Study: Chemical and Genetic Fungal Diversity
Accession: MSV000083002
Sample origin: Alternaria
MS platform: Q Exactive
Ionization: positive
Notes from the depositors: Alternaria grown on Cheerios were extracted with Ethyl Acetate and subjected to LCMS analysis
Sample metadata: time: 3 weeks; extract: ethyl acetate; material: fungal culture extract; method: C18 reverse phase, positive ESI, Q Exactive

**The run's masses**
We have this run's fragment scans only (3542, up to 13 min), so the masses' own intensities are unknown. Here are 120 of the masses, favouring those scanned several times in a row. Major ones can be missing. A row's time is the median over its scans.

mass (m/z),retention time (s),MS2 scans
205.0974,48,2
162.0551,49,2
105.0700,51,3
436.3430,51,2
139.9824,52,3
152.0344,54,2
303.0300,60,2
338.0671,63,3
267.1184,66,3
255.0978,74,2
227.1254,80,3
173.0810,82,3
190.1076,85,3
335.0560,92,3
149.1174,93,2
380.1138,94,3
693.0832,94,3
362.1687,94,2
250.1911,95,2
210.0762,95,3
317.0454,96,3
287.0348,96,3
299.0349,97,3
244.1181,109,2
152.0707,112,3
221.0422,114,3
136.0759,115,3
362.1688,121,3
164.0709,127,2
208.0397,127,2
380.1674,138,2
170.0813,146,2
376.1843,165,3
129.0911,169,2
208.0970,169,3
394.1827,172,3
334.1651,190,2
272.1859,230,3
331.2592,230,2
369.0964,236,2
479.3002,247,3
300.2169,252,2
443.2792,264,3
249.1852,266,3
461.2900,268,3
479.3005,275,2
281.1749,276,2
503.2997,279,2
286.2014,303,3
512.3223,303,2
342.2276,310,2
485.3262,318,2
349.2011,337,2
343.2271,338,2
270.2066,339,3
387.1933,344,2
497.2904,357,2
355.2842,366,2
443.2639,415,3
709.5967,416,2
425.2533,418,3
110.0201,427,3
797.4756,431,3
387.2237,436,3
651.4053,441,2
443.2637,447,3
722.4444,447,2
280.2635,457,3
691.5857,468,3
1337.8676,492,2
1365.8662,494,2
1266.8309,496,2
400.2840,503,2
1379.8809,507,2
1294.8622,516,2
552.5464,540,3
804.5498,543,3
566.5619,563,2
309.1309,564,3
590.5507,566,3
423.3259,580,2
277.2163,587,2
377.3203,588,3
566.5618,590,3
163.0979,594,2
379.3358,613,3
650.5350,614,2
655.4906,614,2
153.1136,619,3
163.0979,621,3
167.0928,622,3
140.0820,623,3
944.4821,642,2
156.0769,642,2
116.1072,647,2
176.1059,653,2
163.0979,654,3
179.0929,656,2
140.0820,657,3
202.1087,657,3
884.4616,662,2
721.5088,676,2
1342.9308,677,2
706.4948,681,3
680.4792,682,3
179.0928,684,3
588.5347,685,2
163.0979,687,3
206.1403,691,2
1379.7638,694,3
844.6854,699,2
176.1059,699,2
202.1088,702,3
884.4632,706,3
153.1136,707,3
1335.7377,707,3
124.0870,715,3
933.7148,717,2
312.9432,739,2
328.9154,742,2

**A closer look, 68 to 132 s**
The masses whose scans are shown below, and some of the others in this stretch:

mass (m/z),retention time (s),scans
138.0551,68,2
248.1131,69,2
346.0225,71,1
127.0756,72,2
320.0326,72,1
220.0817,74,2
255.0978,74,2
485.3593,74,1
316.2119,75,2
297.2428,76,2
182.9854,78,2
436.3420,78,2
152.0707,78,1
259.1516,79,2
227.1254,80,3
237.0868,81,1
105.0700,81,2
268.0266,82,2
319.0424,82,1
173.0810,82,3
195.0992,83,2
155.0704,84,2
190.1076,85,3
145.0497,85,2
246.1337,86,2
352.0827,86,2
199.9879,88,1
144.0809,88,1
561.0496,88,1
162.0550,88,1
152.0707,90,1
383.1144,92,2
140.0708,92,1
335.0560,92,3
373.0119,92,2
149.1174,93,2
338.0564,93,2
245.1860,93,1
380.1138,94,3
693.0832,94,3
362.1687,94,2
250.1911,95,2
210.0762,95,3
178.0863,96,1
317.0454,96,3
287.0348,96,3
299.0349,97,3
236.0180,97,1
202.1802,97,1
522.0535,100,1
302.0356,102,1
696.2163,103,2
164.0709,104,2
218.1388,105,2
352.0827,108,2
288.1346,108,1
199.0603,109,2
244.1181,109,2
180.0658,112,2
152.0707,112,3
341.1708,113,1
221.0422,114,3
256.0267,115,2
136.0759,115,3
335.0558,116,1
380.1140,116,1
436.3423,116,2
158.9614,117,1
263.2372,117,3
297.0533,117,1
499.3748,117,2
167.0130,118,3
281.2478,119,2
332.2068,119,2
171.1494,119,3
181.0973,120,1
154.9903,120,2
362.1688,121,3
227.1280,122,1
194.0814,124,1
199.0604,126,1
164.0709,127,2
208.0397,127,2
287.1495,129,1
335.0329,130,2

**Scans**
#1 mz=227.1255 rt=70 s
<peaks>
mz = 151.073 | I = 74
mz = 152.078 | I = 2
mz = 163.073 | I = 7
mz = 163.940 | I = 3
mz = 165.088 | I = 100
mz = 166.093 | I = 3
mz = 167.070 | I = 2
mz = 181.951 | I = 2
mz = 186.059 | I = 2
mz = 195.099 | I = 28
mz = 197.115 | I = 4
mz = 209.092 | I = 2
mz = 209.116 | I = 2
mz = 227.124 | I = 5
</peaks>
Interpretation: Precursor loses CH4O to 195.099. Candidate ion formulas, none certain: C10H20NaO4+ 0.10.

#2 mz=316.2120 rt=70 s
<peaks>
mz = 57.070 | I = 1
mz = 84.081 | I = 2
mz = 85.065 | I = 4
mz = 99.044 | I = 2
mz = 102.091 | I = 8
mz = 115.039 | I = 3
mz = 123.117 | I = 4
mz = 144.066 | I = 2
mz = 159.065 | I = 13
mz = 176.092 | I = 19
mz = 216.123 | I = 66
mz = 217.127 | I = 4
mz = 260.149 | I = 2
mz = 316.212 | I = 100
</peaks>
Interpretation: Tentatively COC(=O)CCC(=O)OCCN1C(C)(C)CC(O)CC1(C)C (C16H29NO5, [M+H]+). Confidence 0.66.
Candidates for C16H29NO5 [M+H]+, with the chance of each: COC(=O)CCC(=O)OCCN1C(C)(C)CC(O)CC1(C)C 0.66 | C=C(CC(=O)OC)OOCCN1C(C)(C)CC(O)CC1(C)C 0.06 | COC(=O)CCC(=O)OCCN1C(C)(C)CCC(O)C1(C)C 0.03 | something else 0.25
Fragment ions: 316.212 precursor | 216.123 C10H18NO4+ | 176.092 C7H14NO4+ | 159.065 C7H11O4+ | 115.039 C5H7O3+ | 102.091 C5H12NO+ | 85.065 C5H9O+

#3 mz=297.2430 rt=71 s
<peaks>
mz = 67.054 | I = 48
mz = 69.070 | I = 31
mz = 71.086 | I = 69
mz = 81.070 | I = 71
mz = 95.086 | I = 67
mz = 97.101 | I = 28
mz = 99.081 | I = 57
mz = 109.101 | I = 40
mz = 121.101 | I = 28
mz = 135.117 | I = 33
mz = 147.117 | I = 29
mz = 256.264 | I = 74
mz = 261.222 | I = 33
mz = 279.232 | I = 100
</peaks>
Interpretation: Precursor loses H2O to 279.232, 2 H2O to 261.222. Fragments with one fitting formula: 135.117 C10H15+, 109.101 C8H13+, 99.081 C6H11O+, 97.101 C7H13+, 95.086 C7H11+, 81.070 C6H9+, 71.086 C5H11+, 69.070 C5H9+, 67.054 C5H7+.

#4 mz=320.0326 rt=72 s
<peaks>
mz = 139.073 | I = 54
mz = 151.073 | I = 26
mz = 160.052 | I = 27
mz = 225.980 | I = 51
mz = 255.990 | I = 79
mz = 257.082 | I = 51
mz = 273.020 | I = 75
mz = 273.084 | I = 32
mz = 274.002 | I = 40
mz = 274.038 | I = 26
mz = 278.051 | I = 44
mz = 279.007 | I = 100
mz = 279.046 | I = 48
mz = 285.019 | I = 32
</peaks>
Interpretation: Not annotated.

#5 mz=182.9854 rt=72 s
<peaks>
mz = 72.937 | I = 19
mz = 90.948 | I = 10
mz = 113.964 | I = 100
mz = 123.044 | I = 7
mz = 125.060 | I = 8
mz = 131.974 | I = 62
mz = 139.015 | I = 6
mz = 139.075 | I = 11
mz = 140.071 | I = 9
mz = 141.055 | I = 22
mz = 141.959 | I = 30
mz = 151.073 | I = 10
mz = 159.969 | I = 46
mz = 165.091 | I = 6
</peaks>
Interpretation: Probably not a sample metabolite as such: iron adduct ion, FeC5H7N2O2+. This scan alone may not settle the call. Confidence 0.92.

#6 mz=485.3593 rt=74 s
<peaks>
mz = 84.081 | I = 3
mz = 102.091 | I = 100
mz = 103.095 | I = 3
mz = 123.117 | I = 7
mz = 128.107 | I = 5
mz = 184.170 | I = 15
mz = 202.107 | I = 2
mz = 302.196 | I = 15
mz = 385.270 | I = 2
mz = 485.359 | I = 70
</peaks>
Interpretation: Likely CC1(C)CC(OC(=O)CCC(=O)OC2CC(C)(C)N(CCO)C(C)(C)C2)CC(C)(C)N1CCO (C26H48N2O6, [M+H]+). Confidence 0.72. Class: Piperidines.
Candidates for C26H48N2O6 [M+H]+, with the chance of each: CC1(C)CC(OC(=O)CCC(=O)OC2CC(C)(C)N(CCO)C(C)(C)C2)CC(C)(C)N1CCO 0.72 | CCON1C(C)(C)CC(OC(=O)CCC(=O)OC2CC(C)(C)N(OCC)C(C)(C)C2)CC1(C)C 0.04 | something else 0.24
Fragment ions: 485.359 precursor | 302.196 C15H28NO5+ | 184.170 C11H22NO+ | 128.107 C7H14NO+ | 102.091 C5H12NO+

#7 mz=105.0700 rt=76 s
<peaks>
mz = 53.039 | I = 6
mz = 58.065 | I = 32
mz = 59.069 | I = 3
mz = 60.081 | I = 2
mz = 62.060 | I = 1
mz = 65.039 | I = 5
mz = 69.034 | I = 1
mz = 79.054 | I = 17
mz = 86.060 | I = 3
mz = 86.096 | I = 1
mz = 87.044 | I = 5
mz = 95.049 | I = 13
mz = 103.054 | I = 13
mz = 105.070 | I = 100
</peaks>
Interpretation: Ion formula C8H9+; adduct and structure open.

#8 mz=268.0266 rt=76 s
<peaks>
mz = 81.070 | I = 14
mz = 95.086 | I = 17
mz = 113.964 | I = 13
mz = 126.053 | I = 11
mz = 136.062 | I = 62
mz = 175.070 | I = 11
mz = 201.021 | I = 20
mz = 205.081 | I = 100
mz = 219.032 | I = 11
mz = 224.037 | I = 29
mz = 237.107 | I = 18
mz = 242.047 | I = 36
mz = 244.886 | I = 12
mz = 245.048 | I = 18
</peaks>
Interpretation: Probably not a sample metabolite as such: iron adduct ion, FeC10H14NO4+. Confidence 0.71.

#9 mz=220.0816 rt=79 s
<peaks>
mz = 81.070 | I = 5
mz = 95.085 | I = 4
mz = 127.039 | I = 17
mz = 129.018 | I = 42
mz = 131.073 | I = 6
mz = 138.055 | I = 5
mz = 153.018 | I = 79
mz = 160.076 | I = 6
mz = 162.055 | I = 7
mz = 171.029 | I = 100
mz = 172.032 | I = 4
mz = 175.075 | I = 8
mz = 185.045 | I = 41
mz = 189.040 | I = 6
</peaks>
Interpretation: Likely formula C8H10O6 ([M+NH4]+, ion C8H14NO6+). Confidence 0.98.
Fragment ions: 189.040 C7H9O6+ | 185.045 C8H9O5+ | 171.029 C7H7O5+ | 153.018 C7H5O4+ | 129.018 C5H5O4+ | 127.039 C6H7O3+ | 95.085 C7H11+ | 81.070 C6H9+

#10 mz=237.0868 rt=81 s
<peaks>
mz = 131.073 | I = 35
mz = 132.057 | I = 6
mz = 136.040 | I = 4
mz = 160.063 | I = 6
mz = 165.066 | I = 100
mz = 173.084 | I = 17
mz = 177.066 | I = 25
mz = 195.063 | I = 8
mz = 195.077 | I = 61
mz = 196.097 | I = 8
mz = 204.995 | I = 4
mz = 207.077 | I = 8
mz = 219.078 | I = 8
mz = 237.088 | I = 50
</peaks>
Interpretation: Best ion formula, uncertain: C11H13N2O4+. Confidence 0.78.
Fragment ions: 237.088 precursor | 207.077 C10H11N2O3+ | 195.077 C9H11N2O3+ | 177.066 C9H9N2O2+ | 165.066 C8H9N2O2+ | 136.040 C7H6NO2+ | 131.073 C9H9N+•

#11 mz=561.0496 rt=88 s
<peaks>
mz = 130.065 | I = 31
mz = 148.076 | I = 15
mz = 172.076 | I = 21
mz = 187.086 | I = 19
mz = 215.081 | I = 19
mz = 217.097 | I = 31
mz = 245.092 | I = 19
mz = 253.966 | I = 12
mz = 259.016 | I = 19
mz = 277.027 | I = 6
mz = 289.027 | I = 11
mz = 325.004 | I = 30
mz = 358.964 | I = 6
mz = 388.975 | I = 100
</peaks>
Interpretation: Fragments with one fitting formula: 130.065 C9H8N+.

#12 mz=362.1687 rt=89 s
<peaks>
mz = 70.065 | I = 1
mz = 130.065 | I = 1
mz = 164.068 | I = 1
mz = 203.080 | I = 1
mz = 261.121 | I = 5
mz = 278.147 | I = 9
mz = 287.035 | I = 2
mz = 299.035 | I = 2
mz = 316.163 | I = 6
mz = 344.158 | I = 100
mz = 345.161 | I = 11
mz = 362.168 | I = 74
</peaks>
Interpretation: Likely formula C16H25N3O5 ([M+Na]+, ion C16H25N3NaO5+). Confidence 0.88. Class: Carboxylic acids and derivatives.
Fragment ions: 362.168 precursor | 344.158 C16H23N3NaO4+ | 316.163 C15H23N3NaO3+ | 278.147 C12H21N3NaO3+ | 261.121 C12H18N2NaO3+

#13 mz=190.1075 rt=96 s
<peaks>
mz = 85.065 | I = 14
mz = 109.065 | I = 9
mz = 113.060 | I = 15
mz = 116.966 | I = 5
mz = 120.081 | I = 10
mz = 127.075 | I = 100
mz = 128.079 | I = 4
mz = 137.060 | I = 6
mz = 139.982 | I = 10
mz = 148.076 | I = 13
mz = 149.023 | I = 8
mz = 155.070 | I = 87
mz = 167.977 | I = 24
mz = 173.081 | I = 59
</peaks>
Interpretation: Ion formula C8H16NO4+; adduct and structure open. Confidence 1.00.
Fragment ions: 173.081 C8H13O4+ | 155.070 C8H11O3+ | 137.060 C8H9O2+ | 127.075 C7H11O2+ | 113.060 C6H9O2+ | 109.065 C7H9O+ | 85.065 C5H9O+

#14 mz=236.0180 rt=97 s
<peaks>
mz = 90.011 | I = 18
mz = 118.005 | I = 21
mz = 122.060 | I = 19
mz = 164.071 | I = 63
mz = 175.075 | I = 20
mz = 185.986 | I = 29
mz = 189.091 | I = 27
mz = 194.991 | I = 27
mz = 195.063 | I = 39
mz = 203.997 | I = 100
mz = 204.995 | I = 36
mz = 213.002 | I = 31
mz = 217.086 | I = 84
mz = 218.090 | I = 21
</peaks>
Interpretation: Unassigned.

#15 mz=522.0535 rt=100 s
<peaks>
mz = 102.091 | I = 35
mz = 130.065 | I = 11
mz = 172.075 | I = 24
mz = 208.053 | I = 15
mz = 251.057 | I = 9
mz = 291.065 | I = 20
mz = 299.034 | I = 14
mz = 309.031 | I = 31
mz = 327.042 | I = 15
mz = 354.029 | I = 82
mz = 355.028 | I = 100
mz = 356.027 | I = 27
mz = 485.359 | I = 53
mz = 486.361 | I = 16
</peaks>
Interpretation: Fragments with one fitting formula: 130.065 C9H8N+, 102.091 C5H12NO+.

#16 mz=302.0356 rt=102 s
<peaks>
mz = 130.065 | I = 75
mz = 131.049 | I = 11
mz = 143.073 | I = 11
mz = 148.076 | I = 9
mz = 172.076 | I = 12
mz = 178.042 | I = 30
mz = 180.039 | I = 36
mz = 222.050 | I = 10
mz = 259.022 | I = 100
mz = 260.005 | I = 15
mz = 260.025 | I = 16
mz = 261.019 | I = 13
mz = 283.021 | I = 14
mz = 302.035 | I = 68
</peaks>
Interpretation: No annotation.

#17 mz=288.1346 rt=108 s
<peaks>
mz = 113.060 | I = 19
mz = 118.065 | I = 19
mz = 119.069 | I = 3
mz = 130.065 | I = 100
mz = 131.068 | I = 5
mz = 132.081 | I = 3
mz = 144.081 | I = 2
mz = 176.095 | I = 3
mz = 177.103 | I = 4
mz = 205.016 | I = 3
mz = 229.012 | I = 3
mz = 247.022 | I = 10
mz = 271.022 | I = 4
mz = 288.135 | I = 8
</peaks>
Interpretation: Best ion formula, uncertain: C15H18N3O3+. Confidence 0.51.
Fragment ions: 288.135 precursor | 130.065 C9H8N+ | 118.065 C8H8N+ | 113.060 C6H9O2+

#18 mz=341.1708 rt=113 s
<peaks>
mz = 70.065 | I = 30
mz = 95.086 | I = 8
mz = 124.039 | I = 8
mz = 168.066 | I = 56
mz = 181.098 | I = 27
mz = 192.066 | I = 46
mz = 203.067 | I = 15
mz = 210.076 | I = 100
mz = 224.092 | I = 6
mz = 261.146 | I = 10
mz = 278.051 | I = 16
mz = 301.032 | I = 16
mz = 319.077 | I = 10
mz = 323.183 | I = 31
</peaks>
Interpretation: Ion formula C16H25N2O6+; adduct and structure open. Confidence 0.93.
Fragment ions: 224.092 C11H14NO4+ | 210.076 C10H12NO4+ | 192.066 C10H10NO3+ | 181.098 C9H13N2O2+ | 168.066 C8H10NO3+ | 124.039 C6H6NO2+ | 95.086 C7H11+ | 70.065 C4H8N+

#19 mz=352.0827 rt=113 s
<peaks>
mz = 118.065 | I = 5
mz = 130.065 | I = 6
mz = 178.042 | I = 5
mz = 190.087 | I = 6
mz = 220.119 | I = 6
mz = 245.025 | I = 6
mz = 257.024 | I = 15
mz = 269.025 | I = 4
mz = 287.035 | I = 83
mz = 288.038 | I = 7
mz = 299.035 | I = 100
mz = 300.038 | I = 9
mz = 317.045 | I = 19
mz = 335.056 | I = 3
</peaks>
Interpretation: Tentatively CC(=O)Nc1ccc(C(O)C(CO)NC(=O)C(Cl)Cl)cc1 (C13H16Cl2N2O4, [M+NH4]+). Confidence 0.67. Class: Benzene and substituted derivatives.
Candidates for C13H16Cl2N2O4 [M+NH4]+, with the chance of each: CC(=O)Nc1ccc(C(O)C(CO)NC(=O)C(Cl)Cl)cc1 0.67 | CC(=O)Nc1cccc(C(O)C(CO)NC(=O)C(Cl)Cl)c1 (in silico) 0.03 | something else 0.30
Fragment ions: 317.045 C13H15Cl2N2O3+ | 299.035 C13H13Cl2N2O2+ | 287.035 C12H13Cl2N2O2+ | 269.025 C12H11Cl2N2O+ | 257.024 C11H11Cl2N2O+ | 245.025 C10H11Cl2N2O+ | 190.087 C11H12NO2+ | 178.042 C10H9ClN+ | 130.065 C9H8N+ | 118.065 C8H8N+

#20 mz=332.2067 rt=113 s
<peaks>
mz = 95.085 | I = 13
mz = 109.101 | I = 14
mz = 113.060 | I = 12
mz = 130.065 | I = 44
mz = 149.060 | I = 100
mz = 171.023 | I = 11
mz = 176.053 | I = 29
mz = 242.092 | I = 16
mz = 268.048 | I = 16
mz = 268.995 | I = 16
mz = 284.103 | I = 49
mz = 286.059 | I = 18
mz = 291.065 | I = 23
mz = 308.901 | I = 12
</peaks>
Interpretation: Best ion formula, uncertain: C16H30NO6+.

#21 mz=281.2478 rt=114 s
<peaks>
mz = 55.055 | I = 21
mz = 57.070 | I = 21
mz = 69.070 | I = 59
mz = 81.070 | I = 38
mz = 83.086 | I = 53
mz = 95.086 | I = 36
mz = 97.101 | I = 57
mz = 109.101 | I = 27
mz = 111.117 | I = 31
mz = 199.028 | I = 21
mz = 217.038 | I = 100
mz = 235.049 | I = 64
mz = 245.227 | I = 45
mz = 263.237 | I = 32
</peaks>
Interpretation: Ion formula C18H33O2+; adduct and structure open. Confidence 1.00.
Fragment ions: 263.237 C18H31O+ | 245.227 C18H29+ | 111.117 C8H15+ | 109.101 C8H13+ | 97.101 C7H13+ | 95.086 C7H11+ | 83.086 C6H11+ | 81.070 C6H9+ | 69.070 C5H9+ | 57.070 C4H9+ | 55.055 C4H7+

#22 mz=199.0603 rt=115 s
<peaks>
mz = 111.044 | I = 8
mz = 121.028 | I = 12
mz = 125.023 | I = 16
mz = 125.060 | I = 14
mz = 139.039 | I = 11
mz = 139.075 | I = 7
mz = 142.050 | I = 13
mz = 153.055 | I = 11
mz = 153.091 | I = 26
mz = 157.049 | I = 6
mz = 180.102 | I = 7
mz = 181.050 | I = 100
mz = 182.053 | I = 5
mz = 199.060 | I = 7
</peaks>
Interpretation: Ion formula C9H11O5+; adduct and structure open. Confidence 1.00.
Fragment ions: 199.060 precursor | 181.050 C9H9O4+ | 157.049 C7H9O4+ | 153.055 C8H9O3+ | 139.039 C7H7O3+ | 125.060 C7H9O2+ | 125.023 C6H5O3+ | 121.028 C7H5O2+ | 111.044 C6H7O2+

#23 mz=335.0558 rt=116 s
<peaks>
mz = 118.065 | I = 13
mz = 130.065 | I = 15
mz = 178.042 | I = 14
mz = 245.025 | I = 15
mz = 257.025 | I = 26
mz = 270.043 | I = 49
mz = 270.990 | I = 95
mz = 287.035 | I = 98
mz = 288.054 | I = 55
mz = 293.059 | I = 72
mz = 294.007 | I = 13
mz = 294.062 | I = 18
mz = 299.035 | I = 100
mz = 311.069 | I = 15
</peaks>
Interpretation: Likely formula C13H16Cl2N2O4 ([M+H]+, ion C13H17Cl2N2O4+). Confidence 0.87.
Candidates for C13H16Cl2N2O4 [M+H]+, with the chance of each: CC(=O)Nc1ccc(C(O)C(CO)NC(=O)C(Cl)Cl)cc1 0.50 | something else 0.50
Fragment ions: 299.035 C13H13Cl2N2O2+ | 293.059 C12H17Cl2NO3+• | 287.035 C12H13Cl2N2O2+ | 257.025 C11H11Cl2N2O+ | 245.025 C10H11Cl2N2O+ | 178.042 C10H9ClN+ | 130.065 C9H8N+ | 118.065 C8H8N+

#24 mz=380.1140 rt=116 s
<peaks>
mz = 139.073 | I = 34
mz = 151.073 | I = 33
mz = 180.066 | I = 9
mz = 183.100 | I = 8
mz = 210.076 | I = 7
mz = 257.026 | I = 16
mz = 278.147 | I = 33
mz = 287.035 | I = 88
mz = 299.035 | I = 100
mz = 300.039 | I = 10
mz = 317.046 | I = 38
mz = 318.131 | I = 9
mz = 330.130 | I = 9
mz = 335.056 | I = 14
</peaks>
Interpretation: Precursor loses C2H7N to 335.056. Candidate ion formulas, none certain: C16H23NNaO6S+ 0.09.

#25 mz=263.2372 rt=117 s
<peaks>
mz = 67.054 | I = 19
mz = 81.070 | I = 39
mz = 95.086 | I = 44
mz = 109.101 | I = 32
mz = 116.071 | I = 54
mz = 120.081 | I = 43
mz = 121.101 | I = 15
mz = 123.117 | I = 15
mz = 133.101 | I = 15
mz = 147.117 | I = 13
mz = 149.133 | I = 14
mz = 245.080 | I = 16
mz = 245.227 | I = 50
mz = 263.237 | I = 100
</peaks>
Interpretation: Precursor loses H2O to 245.227. Fragments with one fitting formula: 149.133 C11H17+, 147.117 C11H15+, 133.101 C10H13+, 109.101 C8H13+, 95.086 C7H11+, 81.070 C6H9+, 67.054 C5H7+.

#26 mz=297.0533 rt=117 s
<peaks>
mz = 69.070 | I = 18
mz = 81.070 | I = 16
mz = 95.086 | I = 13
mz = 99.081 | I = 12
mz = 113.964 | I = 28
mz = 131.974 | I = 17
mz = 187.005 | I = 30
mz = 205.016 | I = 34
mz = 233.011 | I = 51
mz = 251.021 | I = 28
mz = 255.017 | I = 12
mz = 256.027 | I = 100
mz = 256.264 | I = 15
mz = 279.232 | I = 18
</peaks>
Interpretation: Fragments with one fitting formula: 99.081 C6H11O+, 95.086 C7H11+, 81.070 C6H9+, 69.070 C5H9+.

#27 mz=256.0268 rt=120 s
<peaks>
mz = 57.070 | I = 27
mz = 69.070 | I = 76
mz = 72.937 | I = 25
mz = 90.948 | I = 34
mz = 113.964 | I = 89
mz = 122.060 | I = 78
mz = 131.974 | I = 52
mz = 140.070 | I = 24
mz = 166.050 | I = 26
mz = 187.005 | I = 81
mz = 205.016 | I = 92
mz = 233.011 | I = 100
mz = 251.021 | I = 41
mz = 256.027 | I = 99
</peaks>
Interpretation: Probably not a sample metabolite as such: iron adduct ion, FeC9H14NO4+. Confidence 0.71.

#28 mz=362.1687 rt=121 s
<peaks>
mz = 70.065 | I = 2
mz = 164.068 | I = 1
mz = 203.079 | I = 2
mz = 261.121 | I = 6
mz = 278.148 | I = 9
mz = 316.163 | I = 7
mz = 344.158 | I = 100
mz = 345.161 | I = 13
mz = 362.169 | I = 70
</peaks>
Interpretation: Likely formula C16H25N3O5 ([M+Na]+, ion C16H25N3NaO5+). Confidence 0.88. Class: Carboxylic acids and derivatives.
Fragment ions: 362.169 precursor | 344.158 C16H23N3NaO4+ | 316.163 C15H23N3NaO3+ | 278.148 C12H21N3NaO3+ | 261.121 C12H18N2NaO3+

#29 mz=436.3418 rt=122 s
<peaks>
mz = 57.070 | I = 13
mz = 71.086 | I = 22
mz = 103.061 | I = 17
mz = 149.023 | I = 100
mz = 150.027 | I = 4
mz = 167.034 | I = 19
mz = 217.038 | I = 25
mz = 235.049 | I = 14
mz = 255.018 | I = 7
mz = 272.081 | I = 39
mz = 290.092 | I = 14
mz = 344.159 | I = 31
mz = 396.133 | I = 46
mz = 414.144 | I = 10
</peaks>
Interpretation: Likely formula C26H42O4 ([M+NH4]+, ion C26H46NO4+).

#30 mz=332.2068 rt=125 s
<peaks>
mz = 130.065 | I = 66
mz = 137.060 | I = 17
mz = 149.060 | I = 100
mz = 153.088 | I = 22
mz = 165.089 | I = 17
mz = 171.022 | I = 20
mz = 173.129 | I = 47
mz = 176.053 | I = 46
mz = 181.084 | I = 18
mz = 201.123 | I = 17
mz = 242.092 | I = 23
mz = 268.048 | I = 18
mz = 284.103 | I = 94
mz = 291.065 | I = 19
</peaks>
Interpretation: Best ion formula, uncertain: C16H30NO6+. Much of the strong signal is not assigned to this ion.

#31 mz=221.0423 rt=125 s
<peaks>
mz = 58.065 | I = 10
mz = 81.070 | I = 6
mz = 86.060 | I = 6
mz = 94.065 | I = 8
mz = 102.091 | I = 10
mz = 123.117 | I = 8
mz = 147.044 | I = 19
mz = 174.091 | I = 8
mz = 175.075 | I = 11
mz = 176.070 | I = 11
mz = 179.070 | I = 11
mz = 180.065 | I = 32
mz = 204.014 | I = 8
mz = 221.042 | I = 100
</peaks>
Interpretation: Best ion formula, uncertain: C9H10NaO5+. This scan alone may not settle the call.

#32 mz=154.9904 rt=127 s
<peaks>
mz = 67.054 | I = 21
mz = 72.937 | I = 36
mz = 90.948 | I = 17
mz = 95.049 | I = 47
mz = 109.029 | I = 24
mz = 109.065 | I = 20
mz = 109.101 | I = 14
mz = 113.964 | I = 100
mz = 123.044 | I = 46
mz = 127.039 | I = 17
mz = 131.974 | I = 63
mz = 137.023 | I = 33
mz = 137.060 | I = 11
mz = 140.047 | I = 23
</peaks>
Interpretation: Probably not a sample metabolite as such: iron adduct ion, FeC4H7N2O+. This scan alone may not settle the call. Confidence 0.91.

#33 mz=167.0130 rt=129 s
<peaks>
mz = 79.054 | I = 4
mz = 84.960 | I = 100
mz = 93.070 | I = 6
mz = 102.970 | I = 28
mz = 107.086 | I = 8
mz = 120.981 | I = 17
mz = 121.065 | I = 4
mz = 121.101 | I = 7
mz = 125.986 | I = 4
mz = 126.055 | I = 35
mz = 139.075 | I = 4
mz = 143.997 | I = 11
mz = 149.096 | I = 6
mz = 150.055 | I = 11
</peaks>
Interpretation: Probably not a sample metabolite as such: calcium adduct ion, CaC5H7N2O2+. Confidence 0.89.

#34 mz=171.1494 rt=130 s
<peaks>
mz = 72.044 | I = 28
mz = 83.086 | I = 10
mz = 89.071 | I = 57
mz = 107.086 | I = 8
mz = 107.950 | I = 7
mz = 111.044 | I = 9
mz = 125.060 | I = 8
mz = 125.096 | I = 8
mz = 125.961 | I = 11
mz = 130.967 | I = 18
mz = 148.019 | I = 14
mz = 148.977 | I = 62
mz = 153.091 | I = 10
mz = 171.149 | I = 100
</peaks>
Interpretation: Best ion formula, uncertain: C9H19N2O+.

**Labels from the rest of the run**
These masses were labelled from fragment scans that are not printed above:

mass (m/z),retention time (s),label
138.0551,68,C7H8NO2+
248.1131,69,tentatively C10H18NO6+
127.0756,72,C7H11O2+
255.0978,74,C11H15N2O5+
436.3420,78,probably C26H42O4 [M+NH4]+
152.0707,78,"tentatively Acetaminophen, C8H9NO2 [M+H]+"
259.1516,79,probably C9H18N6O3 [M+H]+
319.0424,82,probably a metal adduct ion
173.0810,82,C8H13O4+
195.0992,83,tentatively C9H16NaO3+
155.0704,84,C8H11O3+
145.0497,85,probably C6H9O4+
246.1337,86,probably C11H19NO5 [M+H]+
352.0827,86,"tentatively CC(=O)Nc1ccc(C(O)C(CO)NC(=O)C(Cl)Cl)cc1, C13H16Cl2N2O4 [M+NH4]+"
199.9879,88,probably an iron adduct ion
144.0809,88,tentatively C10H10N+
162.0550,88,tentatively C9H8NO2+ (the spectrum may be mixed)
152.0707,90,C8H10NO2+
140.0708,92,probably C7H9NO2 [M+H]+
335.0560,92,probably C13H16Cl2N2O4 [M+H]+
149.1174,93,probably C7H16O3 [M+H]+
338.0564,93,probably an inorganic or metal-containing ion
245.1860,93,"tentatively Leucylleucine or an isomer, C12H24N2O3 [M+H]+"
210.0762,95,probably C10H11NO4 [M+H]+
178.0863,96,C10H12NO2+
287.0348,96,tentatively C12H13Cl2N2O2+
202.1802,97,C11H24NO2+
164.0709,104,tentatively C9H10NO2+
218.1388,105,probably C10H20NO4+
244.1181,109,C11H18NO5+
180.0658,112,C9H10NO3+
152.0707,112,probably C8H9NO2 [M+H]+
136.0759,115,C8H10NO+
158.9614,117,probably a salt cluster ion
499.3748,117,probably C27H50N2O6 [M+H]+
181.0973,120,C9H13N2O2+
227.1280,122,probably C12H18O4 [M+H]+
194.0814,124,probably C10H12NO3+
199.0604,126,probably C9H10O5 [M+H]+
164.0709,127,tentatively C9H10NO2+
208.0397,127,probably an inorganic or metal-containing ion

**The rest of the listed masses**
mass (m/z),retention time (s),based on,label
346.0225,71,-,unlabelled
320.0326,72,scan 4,unlabelled
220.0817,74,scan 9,probably C8H10O6 [M+NH4]+
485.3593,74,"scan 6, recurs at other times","likely CC1(C)CC(OC(=O)CCC(=O)OC2CC(C)(C)N(CCO)C(C)(C)C2)CC(C)(C)N1CCO, C26H48N2O6 [M+H]+, usually a lab contaminant (perhaps background, or a peak's tail)"
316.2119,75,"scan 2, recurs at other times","tentatively COC(=O)CCC(=O)OCCN1C(C)(C)CC(O)CC1(C)C, C16H29NO5 [M+H]+, usually a lab contaminant (perhaps background, or a peak's tail)"
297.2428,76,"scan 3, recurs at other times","unlabelled (perhaps background, or a peak's tail)"
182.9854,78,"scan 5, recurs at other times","probably an iron adduct ion (perhaps background, or a peak's tail)"
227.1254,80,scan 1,unlabelled
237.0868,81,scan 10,tentatively C11H13N2O4+
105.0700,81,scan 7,probably C8H9+
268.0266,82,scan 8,probably an iron adduct ion
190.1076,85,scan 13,C8H16NO4+
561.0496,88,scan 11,unlabelled
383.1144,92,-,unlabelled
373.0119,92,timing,probably [M+K]+ of the molecule that gives 335.0560 (C13H16Cl2N2O4)
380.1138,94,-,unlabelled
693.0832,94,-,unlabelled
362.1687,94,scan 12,probably C16H25N3O5 [M+Na]+
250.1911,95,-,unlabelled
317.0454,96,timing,probably [M+H-H2O]+ of the molecule that gives 335.0560 (C13H16Cl2N2O4)
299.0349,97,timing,probably [M+H-2H2O]+ of the molecule that gives 335.0560 (C13H16Cl2N2O4)
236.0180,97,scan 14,unlabelled
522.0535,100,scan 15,unlabelled
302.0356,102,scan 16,unlabelled
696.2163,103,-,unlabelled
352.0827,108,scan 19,"tentatively CC(=O)Nc1ccc(C(O)C(CO)NC(=O)C(Cl)Cl)cc1, C13H16Cl2N2O4 [M+NH4]+"
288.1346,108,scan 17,tentatively C15H18N3O3+
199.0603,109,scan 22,C9H11O5+
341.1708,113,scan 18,C16H25N2O6+
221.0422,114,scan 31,tentatively C9H10NaO5+
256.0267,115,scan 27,probably an iron adduct ion
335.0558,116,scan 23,probably C13H16Cl2N2O4 [M+H]+
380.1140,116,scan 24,unlabelled
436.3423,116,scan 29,probably C26H42O4 [M+NH4]+
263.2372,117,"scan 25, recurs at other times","unlabelled (perhaps background, or a peak's tail)"
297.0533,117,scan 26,unlabelled
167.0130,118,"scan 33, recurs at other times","probably a calcium adduct ion (perhaps background, or a peak's tail)"
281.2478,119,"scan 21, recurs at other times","C18H33O2+ (perhaps background, or a peak's tail)"
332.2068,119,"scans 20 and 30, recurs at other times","tentatively C16H30NO6+ (perhaps background, or a peak's tail)"
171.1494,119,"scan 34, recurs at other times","tentatively C9H19N2O+ (perhaps background, or a peak's tail)"
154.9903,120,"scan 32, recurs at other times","probably an iron adduct ion (perhaps background, or a peak's tail)"
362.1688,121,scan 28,probably C16H25N3O5 [M+Na]+
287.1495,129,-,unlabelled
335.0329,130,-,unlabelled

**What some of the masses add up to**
- At 92 s, 4 masses probably come from one molecule, C13H16Cl2N2O4: 335.0560 [M+H]+, 373.0119 [M+K]+, 317.0454 [M+H-H2O]+ and 299.0349 [M+H-2H2O]+.